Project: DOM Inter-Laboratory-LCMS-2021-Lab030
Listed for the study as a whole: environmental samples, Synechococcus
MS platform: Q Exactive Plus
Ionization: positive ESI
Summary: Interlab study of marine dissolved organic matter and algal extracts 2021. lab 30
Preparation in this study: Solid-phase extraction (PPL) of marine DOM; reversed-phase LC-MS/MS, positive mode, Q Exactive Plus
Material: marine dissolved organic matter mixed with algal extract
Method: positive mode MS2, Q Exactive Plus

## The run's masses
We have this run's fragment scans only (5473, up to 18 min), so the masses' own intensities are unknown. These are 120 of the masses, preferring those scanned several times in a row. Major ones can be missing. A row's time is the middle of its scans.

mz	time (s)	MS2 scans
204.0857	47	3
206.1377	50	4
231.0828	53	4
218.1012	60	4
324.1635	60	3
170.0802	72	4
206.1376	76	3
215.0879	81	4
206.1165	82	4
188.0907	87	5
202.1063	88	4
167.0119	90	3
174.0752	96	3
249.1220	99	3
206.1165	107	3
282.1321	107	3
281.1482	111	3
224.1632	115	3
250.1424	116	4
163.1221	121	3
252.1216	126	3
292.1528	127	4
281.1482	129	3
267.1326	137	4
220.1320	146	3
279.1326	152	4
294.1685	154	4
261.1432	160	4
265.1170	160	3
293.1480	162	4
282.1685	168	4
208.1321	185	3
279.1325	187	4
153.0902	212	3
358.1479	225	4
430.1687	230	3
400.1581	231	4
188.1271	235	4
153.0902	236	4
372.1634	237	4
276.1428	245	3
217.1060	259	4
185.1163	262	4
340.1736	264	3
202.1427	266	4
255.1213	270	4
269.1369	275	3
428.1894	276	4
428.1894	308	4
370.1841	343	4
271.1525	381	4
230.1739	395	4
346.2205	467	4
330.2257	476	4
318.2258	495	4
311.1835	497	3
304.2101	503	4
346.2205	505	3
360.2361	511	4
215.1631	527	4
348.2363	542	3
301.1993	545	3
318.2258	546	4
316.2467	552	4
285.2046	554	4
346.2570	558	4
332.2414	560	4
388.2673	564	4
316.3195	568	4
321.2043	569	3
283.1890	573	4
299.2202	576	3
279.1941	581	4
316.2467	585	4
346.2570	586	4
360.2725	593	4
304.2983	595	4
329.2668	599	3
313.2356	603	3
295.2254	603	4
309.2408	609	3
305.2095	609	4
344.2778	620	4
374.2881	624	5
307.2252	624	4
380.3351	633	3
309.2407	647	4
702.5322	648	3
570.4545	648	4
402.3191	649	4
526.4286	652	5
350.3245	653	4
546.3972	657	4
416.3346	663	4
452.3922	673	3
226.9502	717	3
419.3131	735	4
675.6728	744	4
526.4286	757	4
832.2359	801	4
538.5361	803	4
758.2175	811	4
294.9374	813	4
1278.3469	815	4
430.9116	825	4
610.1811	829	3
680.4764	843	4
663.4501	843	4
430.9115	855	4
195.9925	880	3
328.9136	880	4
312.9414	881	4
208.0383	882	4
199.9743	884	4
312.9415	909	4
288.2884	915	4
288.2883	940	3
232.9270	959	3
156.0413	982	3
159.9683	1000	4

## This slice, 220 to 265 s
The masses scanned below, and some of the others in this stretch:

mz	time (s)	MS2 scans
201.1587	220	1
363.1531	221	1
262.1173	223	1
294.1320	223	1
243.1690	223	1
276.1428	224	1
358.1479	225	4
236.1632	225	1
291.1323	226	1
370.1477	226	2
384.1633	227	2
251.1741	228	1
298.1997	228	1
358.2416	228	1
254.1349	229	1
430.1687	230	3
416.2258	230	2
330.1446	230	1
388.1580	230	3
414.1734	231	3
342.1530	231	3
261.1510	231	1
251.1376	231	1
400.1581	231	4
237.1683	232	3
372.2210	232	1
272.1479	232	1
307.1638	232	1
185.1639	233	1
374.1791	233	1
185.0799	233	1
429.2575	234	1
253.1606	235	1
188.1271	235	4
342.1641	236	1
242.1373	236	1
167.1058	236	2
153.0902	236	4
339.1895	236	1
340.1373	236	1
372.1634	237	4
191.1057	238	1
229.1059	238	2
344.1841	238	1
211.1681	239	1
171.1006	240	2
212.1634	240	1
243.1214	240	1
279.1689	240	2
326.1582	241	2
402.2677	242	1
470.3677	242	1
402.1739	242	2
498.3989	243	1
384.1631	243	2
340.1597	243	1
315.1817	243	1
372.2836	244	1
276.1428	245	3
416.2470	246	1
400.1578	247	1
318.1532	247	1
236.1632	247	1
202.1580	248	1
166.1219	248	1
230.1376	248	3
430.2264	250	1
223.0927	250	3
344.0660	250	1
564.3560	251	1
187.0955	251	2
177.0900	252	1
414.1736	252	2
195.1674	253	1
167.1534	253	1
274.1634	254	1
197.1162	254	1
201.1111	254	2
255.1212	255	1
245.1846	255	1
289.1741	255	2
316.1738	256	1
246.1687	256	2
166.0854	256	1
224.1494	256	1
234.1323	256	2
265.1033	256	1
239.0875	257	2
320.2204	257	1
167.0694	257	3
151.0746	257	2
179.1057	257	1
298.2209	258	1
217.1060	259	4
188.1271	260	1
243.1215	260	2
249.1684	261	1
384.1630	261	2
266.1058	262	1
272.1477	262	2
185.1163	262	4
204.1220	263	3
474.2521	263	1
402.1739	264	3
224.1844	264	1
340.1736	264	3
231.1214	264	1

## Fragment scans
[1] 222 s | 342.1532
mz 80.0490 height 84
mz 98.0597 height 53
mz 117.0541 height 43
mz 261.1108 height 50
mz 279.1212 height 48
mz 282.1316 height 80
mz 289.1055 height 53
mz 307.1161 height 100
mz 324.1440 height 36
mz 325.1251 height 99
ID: Losses from the precursor: H2O + NH3 to 307.1161, C2H4O2 to 282.1316. Low-mass fragments fit 117.0541 C5H9O3+, 98.0597 C5H8NO+, 80.0490 C5H6N+.

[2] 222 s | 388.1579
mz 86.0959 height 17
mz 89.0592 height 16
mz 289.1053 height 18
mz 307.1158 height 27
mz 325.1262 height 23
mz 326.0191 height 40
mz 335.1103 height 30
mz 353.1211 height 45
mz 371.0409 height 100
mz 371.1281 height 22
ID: Likely formula C17H22O9 ([M+NH4]+, ion C17H26NO9+). Confidence 0.93. Likely class: Prenol lipids.
Fragment ions: 353.1211 C17H21O8+ loss of H2O + NH3; 335.1103 C17H19O7+ loss of 2 H2O + NH3; 325.1262 C16H21O7+ loss of CH5NO2; 307.1158 C16H19O6+; 289.1053 C16H17O5+; 89.0592 C4H9O2+

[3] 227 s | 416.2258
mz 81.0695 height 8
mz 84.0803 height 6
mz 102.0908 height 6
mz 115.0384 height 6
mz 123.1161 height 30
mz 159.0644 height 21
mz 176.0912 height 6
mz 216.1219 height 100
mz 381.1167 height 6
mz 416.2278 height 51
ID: Likely formula C20H33NO8 ([M+H]+, ion C20H34NO8+). Confidence 0.79.
Possible structures for C20H33NO8 [M+H]+ (probability): COC(=O)CCC(=O)OCCN1C(C)(C)CC(OC(=O)CCC(=O)O)CC1(C)C (in silico): 13%; other: 87%
Fragment ions: 416.2278 precursor; 216.1219 C10H18NO4+; 176.0912 C7H14NO4+; 159.0644 C7H11O4+; 123.1161 C9H15+; 115.0384 C5H7O3+; 102.0908 C5H12NO+; 84.0803 C5H10N+; 81.0695 C6H9+

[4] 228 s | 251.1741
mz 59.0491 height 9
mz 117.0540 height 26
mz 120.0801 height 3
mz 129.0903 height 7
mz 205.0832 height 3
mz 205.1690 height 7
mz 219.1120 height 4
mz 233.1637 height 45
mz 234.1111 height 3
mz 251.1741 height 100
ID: Likely formula C14H22N2O2 ([M+H]+, ion C14H23N2O2+). Confidence 0.70.
Fragment ions: 251.1741 precursor; 233.1637 C14H21N2O+ loss of H2O; 205.1690 C13H21N2+ loss of CH2O2; 129.0903 C7H13O2+; 120.0801 C8H10N+; 59.0491 C3H7O+

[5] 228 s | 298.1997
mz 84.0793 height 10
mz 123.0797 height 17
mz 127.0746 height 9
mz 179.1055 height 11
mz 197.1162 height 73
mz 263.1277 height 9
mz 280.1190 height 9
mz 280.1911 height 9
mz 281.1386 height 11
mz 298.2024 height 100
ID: Ranked ion formulas (unconfirmed): C16H28NO4+, score 0.83. If right, neutral C16H27NO4, [M+H]+. If C16H28NO4+: fragments: 197.1162 C11H17O3+, 179.1055 C11H15O2+, 127.0746 C7H11O2+, 123.0797 C8H11O+.

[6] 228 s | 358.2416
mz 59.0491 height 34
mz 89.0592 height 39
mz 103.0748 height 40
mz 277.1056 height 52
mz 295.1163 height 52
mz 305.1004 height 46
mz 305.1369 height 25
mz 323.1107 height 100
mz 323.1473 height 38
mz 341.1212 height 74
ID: Composition C15H36NO8+; not identified further. Much of the strong signal is not assigned to this ion.

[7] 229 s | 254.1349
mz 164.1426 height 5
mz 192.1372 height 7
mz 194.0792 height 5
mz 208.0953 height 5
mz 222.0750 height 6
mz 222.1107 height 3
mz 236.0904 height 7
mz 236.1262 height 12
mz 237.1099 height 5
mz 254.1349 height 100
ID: Composition C11H21NNaO4+; not identified further. Another ion of the same compound would help confirm this.

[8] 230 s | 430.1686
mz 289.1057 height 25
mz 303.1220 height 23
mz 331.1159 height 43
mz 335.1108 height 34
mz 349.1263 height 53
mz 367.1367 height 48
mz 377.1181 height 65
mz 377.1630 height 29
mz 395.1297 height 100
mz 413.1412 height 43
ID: Likely formula C19H24O10 ([M+NH4]+, ion C19H28NO10+). Confidence 0.94.
Fragment ions: 413.1412 C19H25O10+ loss of NH3; 367.1367 C18H23O8+ loss of CH5NO2; 349.1263 C18H21O7+; 335.1108 C17H19O7+; 331.1159 C18H19O6+; 289.1057 C16H17O5+

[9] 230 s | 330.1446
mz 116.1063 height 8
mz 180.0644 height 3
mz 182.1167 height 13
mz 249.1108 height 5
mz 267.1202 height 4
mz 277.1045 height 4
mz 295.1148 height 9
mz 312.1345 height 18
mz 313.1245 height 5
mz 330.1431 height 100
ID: Losses from the precursor: H2O to 312.1345. Low-mass fragments fit 116.1063 C6H14NO+.

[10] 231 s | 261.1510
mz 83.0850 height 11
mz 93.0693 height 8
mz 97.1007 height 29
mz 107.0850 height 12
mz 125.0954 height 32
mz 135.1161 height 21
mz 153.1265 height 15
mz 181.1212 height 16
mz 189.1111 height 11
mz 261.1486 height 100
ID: Likely formula C12H18O5 ([M+NH4]+, ion C12H22NO5+). What was isolated is the M+1 isotope of that ion. Confidence 0.84.

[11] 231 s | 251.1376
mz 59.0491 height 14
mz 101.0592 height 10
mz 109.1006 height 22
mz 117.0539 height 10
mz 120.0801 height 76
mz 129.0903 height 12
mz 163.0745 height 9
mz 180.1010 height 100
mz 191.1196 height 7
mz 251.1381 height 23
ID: Tentatively COC(=O)C(Cc1ccccc1)NC(=O)C(C)N or a related isomer (C13H18N2O3, [M+H]+). Confidence 0.59.
Fragment ions: 251.1381 precursor; 180.1010 C10H14NO2+ loss of C3H5NO; 163.0745 C10H11O2+ loss of C3H8N2O; 129.0903 C7H13O2+; 120.0801 C8H10N+; 117.0539 C5H9O3+; 109.1006 C8H13+; 101.0592 C5H9O2+; 59.0491 C3H7O+

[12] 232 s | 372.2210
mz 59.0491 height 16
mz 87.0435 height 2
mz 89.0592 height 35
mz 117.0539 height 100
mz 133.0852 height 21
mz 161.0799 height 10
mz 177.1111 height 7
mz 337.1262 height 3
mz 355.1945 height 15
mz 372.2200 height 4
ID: [M+NH4]+ of C15H30O9, probably COC(=O)COCCOCCOCCOCCOCCOCCO. Confidence 0.73.
Possible structures for C15H30O9 [M+NH4]+ (probability): COC(=O)COCCOCCOCCOCCOCCOCCO: 73%; O=C(O)CCOCCOCCOCCOCCOCCOCCO: 5%; other: 22%
Fragment ions: 372.2200 precursor; 355.1945 C15H31O9+ loss of NH3; 177.1111 C8H17O4+; 161.0799 C7H13O4+; 133.0852 C6H13O3+; 117.0539 C5H9O3+; 89.0592 C4H9O2+; 59.0491 C3H7O+

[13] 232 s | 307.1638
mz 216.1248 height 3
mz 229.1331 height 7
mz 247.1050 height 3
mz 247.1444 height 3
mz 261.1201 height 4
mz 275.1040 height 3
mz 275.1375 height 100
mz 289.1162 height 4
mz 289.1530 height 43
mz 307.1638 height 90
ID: Likely formula C16H22N2O4 ([M+H]+, ion C16H23N2O4+). Confidence 0.74.
Fragment ions: 307.1638 precursor; 289.1530 C16H21N2O3+ loss of H2O; 275.1375 C15H19N2O3+ loss of CH4O; 229.1331 C14H17N2O+ loss of C2H6O3

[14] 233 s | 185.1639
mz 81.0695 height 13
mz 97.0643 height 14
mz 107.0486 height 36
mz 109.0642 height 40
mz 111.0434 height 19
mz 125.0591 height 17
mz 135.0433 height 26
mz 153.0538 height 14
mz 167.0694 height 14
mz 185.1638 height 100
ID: Low-mass fragments fit 97.0643 C6H9O+, 81.0695 C6H9+.

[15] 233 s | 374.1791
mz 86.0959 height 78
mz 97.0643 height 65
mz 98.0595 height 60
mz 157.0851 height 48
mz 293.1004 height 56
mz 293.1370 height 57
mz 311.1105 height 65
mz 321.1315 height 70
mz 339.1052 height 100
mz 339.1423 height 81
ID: Tentative composition C17H28NO8+. Confidence 0.84.
Fragment ions: 339.1423 C17H23O7+ loss of H2O + NH3; 321.1315 C17H21O6+ loss of 2 H2O + NH3; 311.1105 C15H19O7+; 293.1370 C16H21O5+; 293.1004 C15H17O6+; 157.0851 C8H13O3+; 97.0643 C6H9O+

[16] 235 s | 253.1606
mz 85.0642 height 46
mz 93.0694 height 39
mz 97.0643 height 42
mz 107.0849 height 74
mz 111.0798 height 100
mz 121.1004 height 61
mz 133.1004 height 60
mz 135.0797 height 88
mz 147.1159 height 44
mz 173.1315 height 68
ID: Ranked ion formulas (unconfirmed): C15H25OS+, score 0.50. If C15H25OS+: peaks explained: 173.1315 C13H17+, 147.1159 C11H15+, 135.0797 C9H11O+, 133.1004 C10H13+, 121.1004 C9H13+, 111.0798 C7H11O+, 107.0849 C8H11+, 97.0643 C6H9O+, 93.0694 C7H9+, 85.0642 C5H9O+.

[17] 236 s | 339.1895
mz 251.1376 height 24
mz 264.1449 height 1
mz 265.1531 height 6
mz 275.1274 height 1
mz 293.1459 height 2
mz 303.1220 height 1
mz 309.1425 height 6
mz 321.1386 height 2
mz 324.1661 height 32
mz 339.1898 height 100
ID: Tentative composition C17H27N2O5+. A better scan would help confirm this. Confidence 0.77.
Fragment ions: 339.1898 precursor; 324.1661 C16H24N2O5+•; 309.1425 C15H21N2O5+ loss of C2H6; 265.1531 C14H21N2O3+ loss of C3H6O2; 251.1376 C13H19N2O3+ loss of C4H8O2

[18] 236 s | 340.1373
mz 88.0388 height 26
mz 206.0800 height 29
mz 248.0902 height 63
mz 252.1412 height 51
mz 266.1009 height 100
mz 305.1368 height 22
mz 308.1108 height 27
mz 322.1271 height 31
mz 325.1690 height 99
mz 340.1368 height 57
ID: Likely formula C16H21NO7 ([M+H]+, ion C16H22NO7+). Confidence 0.77.
Fragment ions: 340.1368 precursor; 322.1271 C16H20NO6+ loss of H2O; 308.1108 C15H18NO6+ loss of CH4O; 266.1009 C13H16NO5+ loss of C3H6O2; 248.0902 C13H14NO4+ loss of C3H8O3; 206.0800 C11H12NO3+; 88.0388 C3H6NO2+

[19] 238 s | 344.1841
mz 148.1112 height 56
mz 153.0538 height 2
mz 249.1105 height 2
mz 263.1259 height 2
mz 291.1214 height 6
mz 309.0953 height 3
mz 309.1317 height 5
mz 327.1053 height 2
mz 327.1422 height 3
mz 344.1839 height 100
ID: Tentative composition C20H26NO4+. Confidence 0.85.
Fragment ions: 344.1839 precursor; 148.1112 C10H14N+

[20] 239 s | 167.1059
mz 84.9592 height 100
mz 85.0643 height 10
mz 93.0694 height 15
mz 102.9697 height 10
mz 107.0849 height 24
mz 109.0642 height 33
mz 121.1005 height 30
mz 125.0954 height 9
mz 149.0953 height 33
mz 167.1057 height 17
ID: Composition C10H15O2+; not identified further. Confidence 1.00.
Fragment ions: 167.1057 precursor; 149.0953 C10H13O+ loss of H2O; 125.0954 C8H13O+ loss of C2H2O; 121.1005 C9H13+ loss of CH2O2; 109.0642 C7H9O+ loss of C3H6O; 107.0849 C8H11+ loss of C2H4O2; 93.0694 C7H9+ loss of C3H6O2; 85.0643 C5H9O+ loss of C5H6O

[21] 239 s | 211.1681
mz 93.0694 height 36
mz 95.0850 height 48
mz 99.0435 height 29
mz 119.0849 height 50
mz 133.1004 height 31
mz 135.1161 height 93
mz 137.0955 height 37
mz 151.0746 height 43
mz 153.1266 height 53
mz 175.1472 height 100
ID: Losses from the precursor: 2 H2O to 175.1472. Low-mass fragments fit 153.1266 C10H17O+, 137.0955 C9H13O+, 135.1161 C10H15+, 99.0435 C5H7O2+, 95.0850 C7H11+, 93.0694 C7H9+.

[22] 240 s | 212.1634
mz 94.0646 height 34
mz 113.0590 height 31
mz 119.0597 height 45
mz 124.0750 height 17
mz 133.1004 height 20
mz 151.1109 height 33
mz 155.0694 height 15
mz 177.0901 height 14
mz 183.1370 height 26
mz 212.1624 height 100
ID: Tentative composition C12H22NO2+. Confidence 0.58.
Fragment ions: 212.1624 precursor; 183.1370 C11H19O2+ loss of CH3N; 151.1109 C10H15O+ loss of C2H7NO; 133.1004 C10H13+; 124.0750 C7H10NO+ loss of C5H12O; 113.0590 C6H9O2+ loss of C6H13N; 94.0646 C6H8N+

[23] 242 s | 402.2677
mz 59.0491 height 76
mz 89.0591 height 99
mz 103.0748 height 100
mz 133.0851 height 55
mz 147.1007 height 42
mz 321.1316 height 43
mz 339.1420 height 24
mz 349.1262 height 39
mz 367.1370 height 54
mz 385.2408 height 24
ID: [M+NH4]+ of C17H36O9; best candidate, uncertain: COCCOCCOCCOCCOCCOCCOCCOCCO.

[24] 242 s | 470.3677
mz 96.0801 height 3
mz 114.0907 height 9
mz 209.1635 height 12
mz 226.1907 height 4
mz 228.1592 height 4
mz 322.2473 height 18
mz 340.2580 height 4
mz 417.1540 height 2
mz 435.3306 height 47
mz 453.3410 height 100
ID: [M+NH4]+ of C24H44N4O4; best candidate, uncertain: O=C1CCCCCNC(=O)CCCCCNC(=O)CCCCCNC(=O)CCCCCN1. Confidence 0.63.
Possible structures for C24H44N4O4 [M+NH4]+ (probability): O=C1CCCCCNC(=O)CCCCCNC(=O)CCCCCNC(=O)CCCCCN1: 63%; other: 37%
Fragment ions: 453.3410 C24H45N4O4+ loss of NH3; 435.3306 C24H43N4O3+ loss of H2O + NH3; 322.2473 C18H32N3O2+; 209.1635 C12H21N2O+; 114.0907 C6H12NO+

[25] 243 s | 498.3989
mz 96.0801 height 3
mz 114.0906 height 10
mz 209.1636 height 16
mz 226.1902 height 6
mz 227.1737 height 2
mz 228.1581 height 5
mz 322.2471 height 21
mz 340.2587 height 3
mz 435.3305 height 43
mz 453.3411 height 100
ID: Losses from the precursor: C2H7N to 453.3411. Low-mass fragments fit 114.0906 C6H12NO+.

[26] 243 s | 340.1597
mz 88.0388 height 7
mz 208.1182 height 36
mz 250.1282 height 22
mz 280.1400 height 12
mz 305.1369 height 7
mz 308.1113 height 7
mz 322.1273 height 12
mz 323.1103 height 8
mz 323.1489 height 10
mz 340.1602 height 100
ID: Losses from the precursor: C2H4O2 to 280.1400, C5H8O4 to 208.1182. Low-mass fragments fit 88.0388 C3H6NO2+.

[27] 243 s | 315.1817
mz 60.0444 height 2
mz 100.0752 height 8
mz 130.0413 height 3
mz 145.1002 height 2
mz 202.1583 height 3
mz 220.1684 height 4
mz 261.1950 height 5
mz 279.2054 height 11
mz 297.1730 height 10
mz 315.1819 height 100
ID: Losses from the precursor: HCl to 279.2054. Low-mass fragments fit 145.1002 C11H13+, 100.0752 C5H10NO+, 60.0444 C2H6NO+.

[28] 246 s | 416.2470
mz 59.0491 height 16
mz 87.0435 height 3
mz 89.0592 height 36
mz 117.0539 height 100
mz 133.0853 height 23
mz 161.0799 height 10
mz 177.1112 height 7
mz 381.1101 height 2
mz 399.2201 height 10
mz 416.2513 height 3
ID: Tentatively COC(=O)COCCOCCOCCOCCOCCOCCOCCO or a related isomer (C17H34O10, [M+NH4]+). Confidence 0.52. Likely class: Carboxylic acids and derivatives.
Possible structures for C17H34O10 [M+NH4]+ (probability): COC(=O)COCCOCCOCCOCCOCCOCCOCCO: 38%; other: 62%
Fragment ions: 416.2513 precursor; 399.2201 C17H35O10+ loss of NH3; 177.1112 C8H17O4+; 161.0799 C7H13O4+; 133.0853 C6H13O3+; 117.0539 C5H9O3+; 89.0592 C4H9O2+; 59.0491 C3H7O+

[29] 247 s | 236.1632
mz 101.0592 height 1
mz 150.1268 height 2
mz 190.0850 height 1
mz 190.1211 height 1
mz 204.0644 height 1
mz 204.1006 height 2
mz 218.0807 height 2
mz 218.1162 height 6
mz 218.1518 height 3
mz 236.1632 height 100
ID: Tentative composition C14H22NO2+.

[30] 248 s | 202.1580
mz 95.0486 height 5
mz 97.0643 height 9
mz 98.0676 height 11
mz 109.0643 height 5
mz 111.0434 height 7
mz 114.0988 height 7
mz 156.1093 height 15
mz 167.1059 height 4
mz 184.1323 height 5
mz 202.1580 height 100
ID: No confident match or formula.

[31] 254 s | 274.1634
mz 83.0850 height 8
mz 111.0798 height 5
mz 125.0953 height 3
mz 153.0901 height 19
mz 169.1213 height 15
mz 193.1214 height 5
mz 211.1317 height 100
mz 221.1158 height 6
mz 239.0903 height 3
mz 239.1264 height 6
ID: Composition C13H24NO5+; not identified further. Confidence 1.00.
Fragment ions: 239.1264 C13H19O4+ loss of H2O + NH3; 221.1158 C13H17O3+ loss of 2 H2O + NH3; 211.1317 C12H19O3+ loss of CH5NO2; 193.1214 C12H17O2+; 169.1213 C10H17O2+; 153.0901 C9H13O2+; 111.0798 C7H11O+; 83.0850 C6H11+

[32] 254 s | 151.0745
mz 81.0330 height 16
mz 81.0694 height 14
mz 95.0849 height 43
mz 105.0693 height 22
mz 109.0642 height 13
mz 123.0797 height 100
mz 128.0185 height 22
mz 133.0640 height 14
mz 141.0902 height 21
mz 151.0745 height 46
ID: Composition C9H11O2+; not identified further. Confidence 1.00.
Fragment ions: 151.0745 precursor; 133.0640 C9H9O+ loss of H2O; 123.0797 C8H11O+ loss of CO; 109.0642 C7H9O+ loss of C2H2O; 105.0693 C8H9+ loss of CH2O2; 95.0849 C7H11+ loss of C2O2; 81.0694 C6H9+ loss of C3H2O2; 81.0330 C5H5O+ loss of C4H6O

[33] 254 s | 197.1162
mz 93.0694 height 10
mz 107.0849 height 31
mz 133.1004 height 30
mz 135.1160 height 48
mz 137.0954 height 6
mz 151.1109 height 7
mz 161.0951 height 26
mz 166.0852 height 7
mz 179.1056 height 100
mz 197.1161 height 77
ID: Level 2: Loliolide | C11H16O3 | [M+H]+ | CC1(C)CC(O)CC2(C)OC(=O)C=C12 Isomers are not excluded.
Fragment ions: 197.1161 precursor; 179.1056 C11H15O2+ loss of H2O; 161.0951 C11H13O+ loss of 2 H2O; 151.1109 C10H15O+ loss of CH2O2; 137.0954 C9H13O+ loss of C2H4O2; 135.1160 C10H15+ loss of CH2O3; 133.1004 C10H13+ loss of CH2O2 + H2O; 107.0849 C8H11+ loss of C3H6O3; 93.0694 C7H9+

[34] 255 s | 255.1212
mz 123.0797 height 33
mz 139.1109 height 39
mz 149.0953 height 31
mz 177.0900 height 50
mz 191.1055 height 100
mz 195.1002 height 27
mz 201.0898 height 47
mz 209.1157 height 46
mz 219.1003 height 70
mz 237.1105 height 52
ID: Likely formula C13H18O5 ([M+H]+, ion C13H19O5+). Confidence 0.92.
Fragment ions: 237.1105 C13H17O4+ loss of H2O; 219.1003 C13H15O3+ loss of 2 H2O; 209.1157 C12H17O3+ loss of CH2O2; 201.0898 C13H13O2+ loss of 3 H2O; 195.1002 C11H15O3+ loss of C2H4O2; 191.1055 C12H15O2+ loss of CH2O2 + H2O; 177.0900 C11H13O2+ loss of C2H6O3; 149.0953 C10H13O+; 139.1109 C9H15O+; 123.0797 C8H11O+

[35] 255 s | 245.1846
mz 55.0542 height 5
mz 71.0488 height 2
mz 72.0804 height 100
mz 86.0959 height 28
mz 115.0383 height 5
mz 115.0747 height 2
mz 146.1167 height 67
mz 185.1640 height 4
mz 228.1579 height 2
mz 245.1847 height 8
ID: Likely formula C12H24N2O3 ([M+H]+, ion C12H25N2O3+). Confidence 0.97.
Fragment ions: 245.1847 precursor; 146.1167 C7H16NO2+ loss of C5H9NO; 115.0383 C5H7O3+; 86.0959 C5H12N+; 72.0804 C4H10N+; 55.0542 C4H7+

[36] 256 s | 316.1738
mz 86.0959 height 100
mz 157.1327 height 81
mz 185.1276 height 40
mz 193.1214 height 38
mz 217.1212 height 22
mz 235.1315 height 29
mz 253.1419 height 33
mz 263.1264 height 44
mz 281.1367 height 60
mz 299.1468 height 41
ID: Composition C15H26NO6+; not identified further. Confidence 1.00.
Fragment ions: 299.1468 C15H23O6+ loss of NH3; 281.1367 C15H21O5+ loss of H2O + NH3; 263.1264 C15H19O4+ loss of 2 H2O + NH3; 253.1419 C14H21O4+ loss of CH5NO2; 235.1315 C14H19O3+; 217.1212 C14H17O2+; 193.1214 C12H17O2+

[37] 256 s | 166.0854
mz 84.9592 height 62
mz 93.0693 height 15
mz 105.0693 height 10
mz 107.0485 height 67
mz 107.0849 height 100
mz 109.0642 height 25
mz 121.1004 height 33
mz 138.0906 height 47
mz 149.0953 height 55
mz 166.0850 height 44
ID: Composition C9H12NO2+; not identified further. Confidence 0.99.
Fragment ions: 166.0850 precursor; 138.0906 C8H12NO+ loss of CO; 109.0642 C7H9O+ loss of C2H3NO; 107.0849 C8H11+ loss of CHNO2; 107.0485 C7H7O+ loss of C2H5NO; 105.0693 C8H9+ loss of CH3NO2; 93.0693 C7H9+ loss of C2H3NO2

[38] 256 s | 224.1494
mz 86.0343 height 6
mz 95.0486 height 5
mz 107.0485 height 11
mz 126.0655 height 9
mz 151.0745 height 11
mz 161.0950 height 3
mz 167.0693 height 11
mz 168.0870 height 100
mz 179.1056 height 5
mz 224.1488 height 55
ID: Likely formula C10H17N5O ([M+H]+, ion C10H18N5O+). Confidence 0.95.
Possible structures for C10H17N5O [M+H]+ (probability): CC(C)(C)Nc1nc(NC2CC2)nc(=O)[nH]1: 49%; C=CCOc1nc(N)nc(NC(C)(C)C)n1 (in silico): 4%; other: 47%
Fragment ions: 224.1488 precursor; 168.0870 C6H10N5O+ loss of C4H8; 126.0655 C5H8N3O+ loss of C5H10N2; 107.0485 C7H7O+; 95.0486 C6H7O+

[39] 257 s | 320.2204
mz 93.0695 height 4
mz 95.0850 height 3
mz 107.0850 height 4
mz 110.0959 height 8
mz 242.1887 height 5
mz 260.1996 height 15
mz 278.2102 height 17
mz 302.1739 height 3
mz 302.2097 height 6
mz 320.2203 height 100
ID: Composition C19H30NO3+; not identified further. Confidence 1.00.
Fragment ions: 320.2203 precursor; 302.2097 C19H28NO2+ loss of H2O; 278.2102 C17H28NO2+ loss of C2H2O; 260.1996 C17H26NO+ loss of C2H4O2; 242.1887 C17H24N+ loss of C2H6O3; 110.0959 C7H12N+; 107.0850 C8H11+; 95.0850 C7H11+; 93.0695 C7H9+

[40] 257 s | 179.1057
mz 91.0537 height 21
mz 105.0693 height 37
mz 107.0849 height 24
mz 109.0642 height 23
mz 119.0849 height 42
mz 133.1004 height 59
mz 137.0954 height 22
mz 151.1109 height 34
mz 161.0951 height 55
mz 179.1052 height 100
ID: Composition C11H15O2+; not identified further. Confidence 1.00.
Fragment ions: 179.1052 precursor; 161.0951 C11H13O+ loss of H2O; 151.1109 C10H15O+ loss of CO; 137.0954 C9H13O+ loss of C2H2O; 133.1004 C10H13+ loss of CH2O2; 119.0849 C9H11+ loss of C2H4O2; 109.0642 C7H9O+ loss of C4H6O; 107.0849 C8H11+ loss of C3H4O2; 105.0693 C8H9+ loss of C3H6O2; 91.0537 C7H7+ loss of C4H8O2

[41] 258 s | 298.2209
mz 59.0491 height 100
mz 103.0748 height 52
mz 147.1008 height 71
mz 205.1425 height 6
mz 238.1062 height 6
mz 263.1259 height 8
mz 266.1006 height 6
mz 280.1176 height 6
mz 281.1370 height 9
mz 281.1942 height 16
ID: Likely formula C13H28O6 ([M+NH4]+, ion C13H32NO6+). Confidence 1.00.
Fragment ions: 281.1942 C13H29O6+ loss of NH3; 205.1425 C10H21O4+; 147.1008 C7H15O3+; 103.0748 C5H11O2+; 59.0491 C3H7O+

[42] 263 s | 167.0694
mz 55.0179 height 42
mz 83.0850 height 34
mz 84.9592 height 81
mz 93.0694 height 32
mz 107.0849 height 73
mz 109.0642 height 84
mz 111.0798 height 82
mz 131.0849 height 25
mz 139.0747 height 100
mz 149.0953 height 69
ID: Composition C9H11O3+; not identified further. Confidence 1.00.
Fragment ions: 139.0747 C8H11O2+ loss of CO; 111.0798 C7H11O+ loss of C2O2; 109.0642 C7H9O+ loss of C2H2O2; 93.0694 C7H9+ loss of C2H2O3; 83.0850 C6H11+ loss of C3O3; 55.0179 C3H3O+

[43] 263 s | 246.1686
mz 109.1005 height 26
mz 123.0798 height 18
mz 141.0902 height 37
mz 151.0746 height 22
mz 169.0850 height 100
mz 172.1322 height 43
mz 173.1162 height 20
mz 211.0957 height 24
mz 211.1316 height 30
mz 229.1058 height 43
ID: Composition C12H24NO4+; not identified further. Confidence 1.00.
Fragment ions: 211.1316 C12H19O3+ loss of H2O + NH3; 173.1162 C9H17O3+ loss of C3H7NO; 172.1322 C9H18NO2+ loss of C3H6O2; 169.0850 C9H13O3+; 151.0746 C9H11O2+; 141.0902 C8H13O2+; 123.0798 C8H11O+; 109.1005 C8H13+

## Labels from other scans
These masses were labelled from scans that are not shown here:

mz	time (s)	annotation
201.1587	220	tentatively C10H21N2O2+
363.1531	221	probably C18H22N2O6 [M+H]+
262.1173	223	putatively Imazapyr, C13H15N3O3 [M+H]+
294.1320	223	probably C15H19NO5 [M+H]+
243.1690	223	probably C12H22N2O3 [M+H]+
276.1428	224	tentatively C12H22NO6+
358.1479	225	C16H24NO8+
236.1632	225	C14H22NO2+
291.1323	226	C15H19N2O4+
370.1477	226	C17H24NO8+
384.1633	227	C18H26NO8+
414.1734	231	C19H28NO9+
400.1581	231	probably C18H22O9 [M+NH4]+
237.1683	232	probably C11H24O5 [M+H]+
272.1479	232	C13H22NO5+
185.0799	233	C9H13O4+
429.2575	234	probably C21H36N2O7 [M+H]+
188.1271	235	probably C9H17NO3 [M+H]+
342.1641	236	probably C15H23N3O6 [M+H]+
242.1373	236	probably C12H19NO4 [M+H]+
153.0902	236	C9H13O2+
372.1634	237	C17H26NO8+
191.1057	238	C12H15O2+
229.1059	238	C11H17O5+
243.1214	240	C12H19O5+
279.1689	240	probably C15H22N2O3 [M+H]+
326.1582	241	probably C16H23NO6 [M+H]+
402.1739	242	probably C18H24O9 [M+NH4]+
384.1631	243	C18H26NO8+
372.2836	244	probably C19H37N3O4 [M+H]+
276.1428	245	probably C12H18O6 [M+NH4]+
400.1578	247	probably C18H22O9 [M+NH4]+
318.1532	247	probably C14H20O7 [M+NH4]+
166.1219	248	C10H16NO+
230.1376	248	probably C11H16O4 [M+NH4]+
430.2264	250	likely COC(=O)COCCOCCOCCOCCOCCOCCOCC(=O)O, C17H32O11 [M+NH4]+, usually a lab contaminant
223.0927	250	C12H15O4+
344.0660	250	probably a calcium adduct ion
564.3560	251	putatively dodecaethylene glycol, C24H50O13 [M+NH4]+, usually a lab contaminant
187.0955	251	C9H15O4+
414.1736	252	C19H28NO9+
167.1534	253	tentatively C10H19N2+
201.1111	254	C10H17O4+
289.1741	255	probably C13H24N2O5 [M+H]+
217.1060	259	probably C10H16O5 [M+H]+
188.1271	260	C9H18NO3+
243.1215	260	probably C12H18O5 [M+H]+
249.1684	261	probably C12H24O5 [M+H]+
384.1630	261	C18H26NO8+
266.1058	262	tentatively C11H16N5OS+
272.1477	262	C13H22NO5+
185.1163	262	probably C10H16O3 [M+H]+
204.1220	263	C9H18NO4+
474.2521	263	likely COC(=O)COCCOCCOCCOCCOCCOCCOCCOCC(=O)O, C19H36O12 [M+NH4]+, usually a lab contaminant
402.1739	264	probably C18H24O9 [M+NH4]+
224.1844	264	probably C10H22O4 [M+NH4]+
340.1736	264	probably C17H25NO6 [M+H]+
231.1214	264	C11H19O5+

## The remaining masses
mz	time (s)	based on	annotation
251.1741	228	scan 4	probably C14H22N2O2 [M+H]+
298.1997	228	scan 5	unknown
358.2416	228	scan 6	probably C15H36NO8+ (the spectrum may be mixed)
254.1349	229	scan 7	probably C11H21NNaO4+
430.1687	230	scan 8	probably C19H24O10 [M+NH4]+
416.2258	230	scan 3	probably C20H33NO8 [M+H]+
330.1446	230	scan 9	unknown
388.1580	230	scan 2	probably C17H22O9 [M+NH4]+
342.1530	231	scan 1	unknown
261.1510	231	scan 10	perhaps an isotope peak of C12H22NO5+
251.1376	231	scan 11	tentatively COC(=O)C(Cc1ccccc1)NC(=O)C(C)N or an isomer, C13H18N2O3 [M+H]+
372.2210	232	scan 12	likely COC(=O)COCCOCCOCCOCCOCCOCCO, C15H30O9 [M+NH4]+, usually a lab contaminant
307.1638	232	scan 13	probably C16H22N2O4 [M+H]+
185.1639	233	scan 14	unknown
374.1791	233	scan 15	tentatively C17H28NO8+
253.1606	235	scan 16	unknown
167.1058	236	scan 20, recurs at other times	C10H15O2+ (perhaps background, or a peak's tail)
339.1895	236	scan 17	tentatively C17H27N2O5+
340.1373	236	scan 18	probably C16H21NO7 [M+H]+
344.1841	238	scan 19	tentatively C20H26NO4+
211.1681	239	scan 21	unknown
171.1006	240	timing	probably [M+H-NH3]+ of the molecule that gives 188.1271 (C9H17NO3)
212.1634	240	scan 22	tentatively C12H22NO2+
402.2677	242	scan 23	tentatively COCCOCCOCCOCCOCCOCCOCCOCCO, C17H36O9 [M+NH4]+, usually a lab contaminant
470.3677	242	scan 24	tentatively O=C1CCCCCNC(=O)CCCCCNC(=O)CCCCCNC(=O)CCCCCN1, C24H44N4O4 [M+NH4]+, usually a lab contaminant
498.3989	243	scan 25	unknown
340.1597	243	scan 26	unknown
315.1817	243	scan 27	unknown
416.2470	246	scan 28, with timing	tentatively COC(=O)COCCOCCOCCOCCOCCOCCOCCO or an isomer, C17H34O10 [M+NH4]+, usually a lab contaminant, though it may just be [M+2Na-H]+ of the molecule that gives 372.2836 (C19H37N3O4)
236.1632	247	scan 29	tentatively C14H22NO2+
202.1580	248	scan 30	unknown
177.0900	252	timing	probably [M+H-2H2O]+ of the molecule that gives 230.1376 (C11H16O4)
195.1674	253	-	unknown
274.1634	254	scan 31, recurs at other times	C13H24NO5+ (perhaps background, or a peak's tail)
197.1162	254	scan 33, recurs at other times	putatively Loliolide, C11H16O3 [M+H]+ (perhaps background, or a peak's tail)
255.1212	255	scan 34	probably C13H18O5 [M+H]+
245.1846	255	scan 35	probably C12H24N2O3 [M+H]+
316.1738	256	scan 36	C15H26NO6+
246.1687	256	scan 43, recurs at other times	C12H24NO4+ (perhaps background, or a peak's tail)
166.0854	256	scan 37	C9H12NO2+
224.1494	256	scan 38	probably C10H17N5O [M+H]+
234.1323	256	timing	probably [M+NH4]+ of the molecule that gives 217.1060 (C10H16O5)
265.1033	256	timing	probably [M+Na]+ of the molecule that gives 243.1215 (C12H18O5)
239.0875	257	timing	probably [M+Na]+ of the molecule that gives 217.1060 (C10H16O5)
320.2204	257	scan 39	C19H30NO3+
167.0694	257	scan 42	C9H11O3+
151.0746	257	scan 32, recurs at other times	C9H11O2+ (perhaps background, or a peak's tail)
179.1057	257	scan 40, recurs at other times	C11H15O2+ (perhaps background, or a peak's tail)
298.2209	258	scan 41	probably C13H28O6 [M+NH4]+

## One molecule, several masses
- At 235 s, 2 masses probably come from one molecule, C9H17NO3: 188.1271 [M+H]+ and 171.1006 [M+H-NH3]+.
- At 248 s, 2 masses probably come from one molecule, C11H16O4: 230.1376 [M+NH4]+ and 177.0900 [M+H-2H2O]+.
- At 259 s, 3 masses probably come from one molecule, C10H16O5: 217.1060 [M+H]+, 239.0875 [M+Na]+ and 234.1323 [M+NH4]+.
- At 260 s, 2 masses probably come from one molecule, C12H18O5: 243.1215 [M+H]+ and 265.1033 [M+Na]+.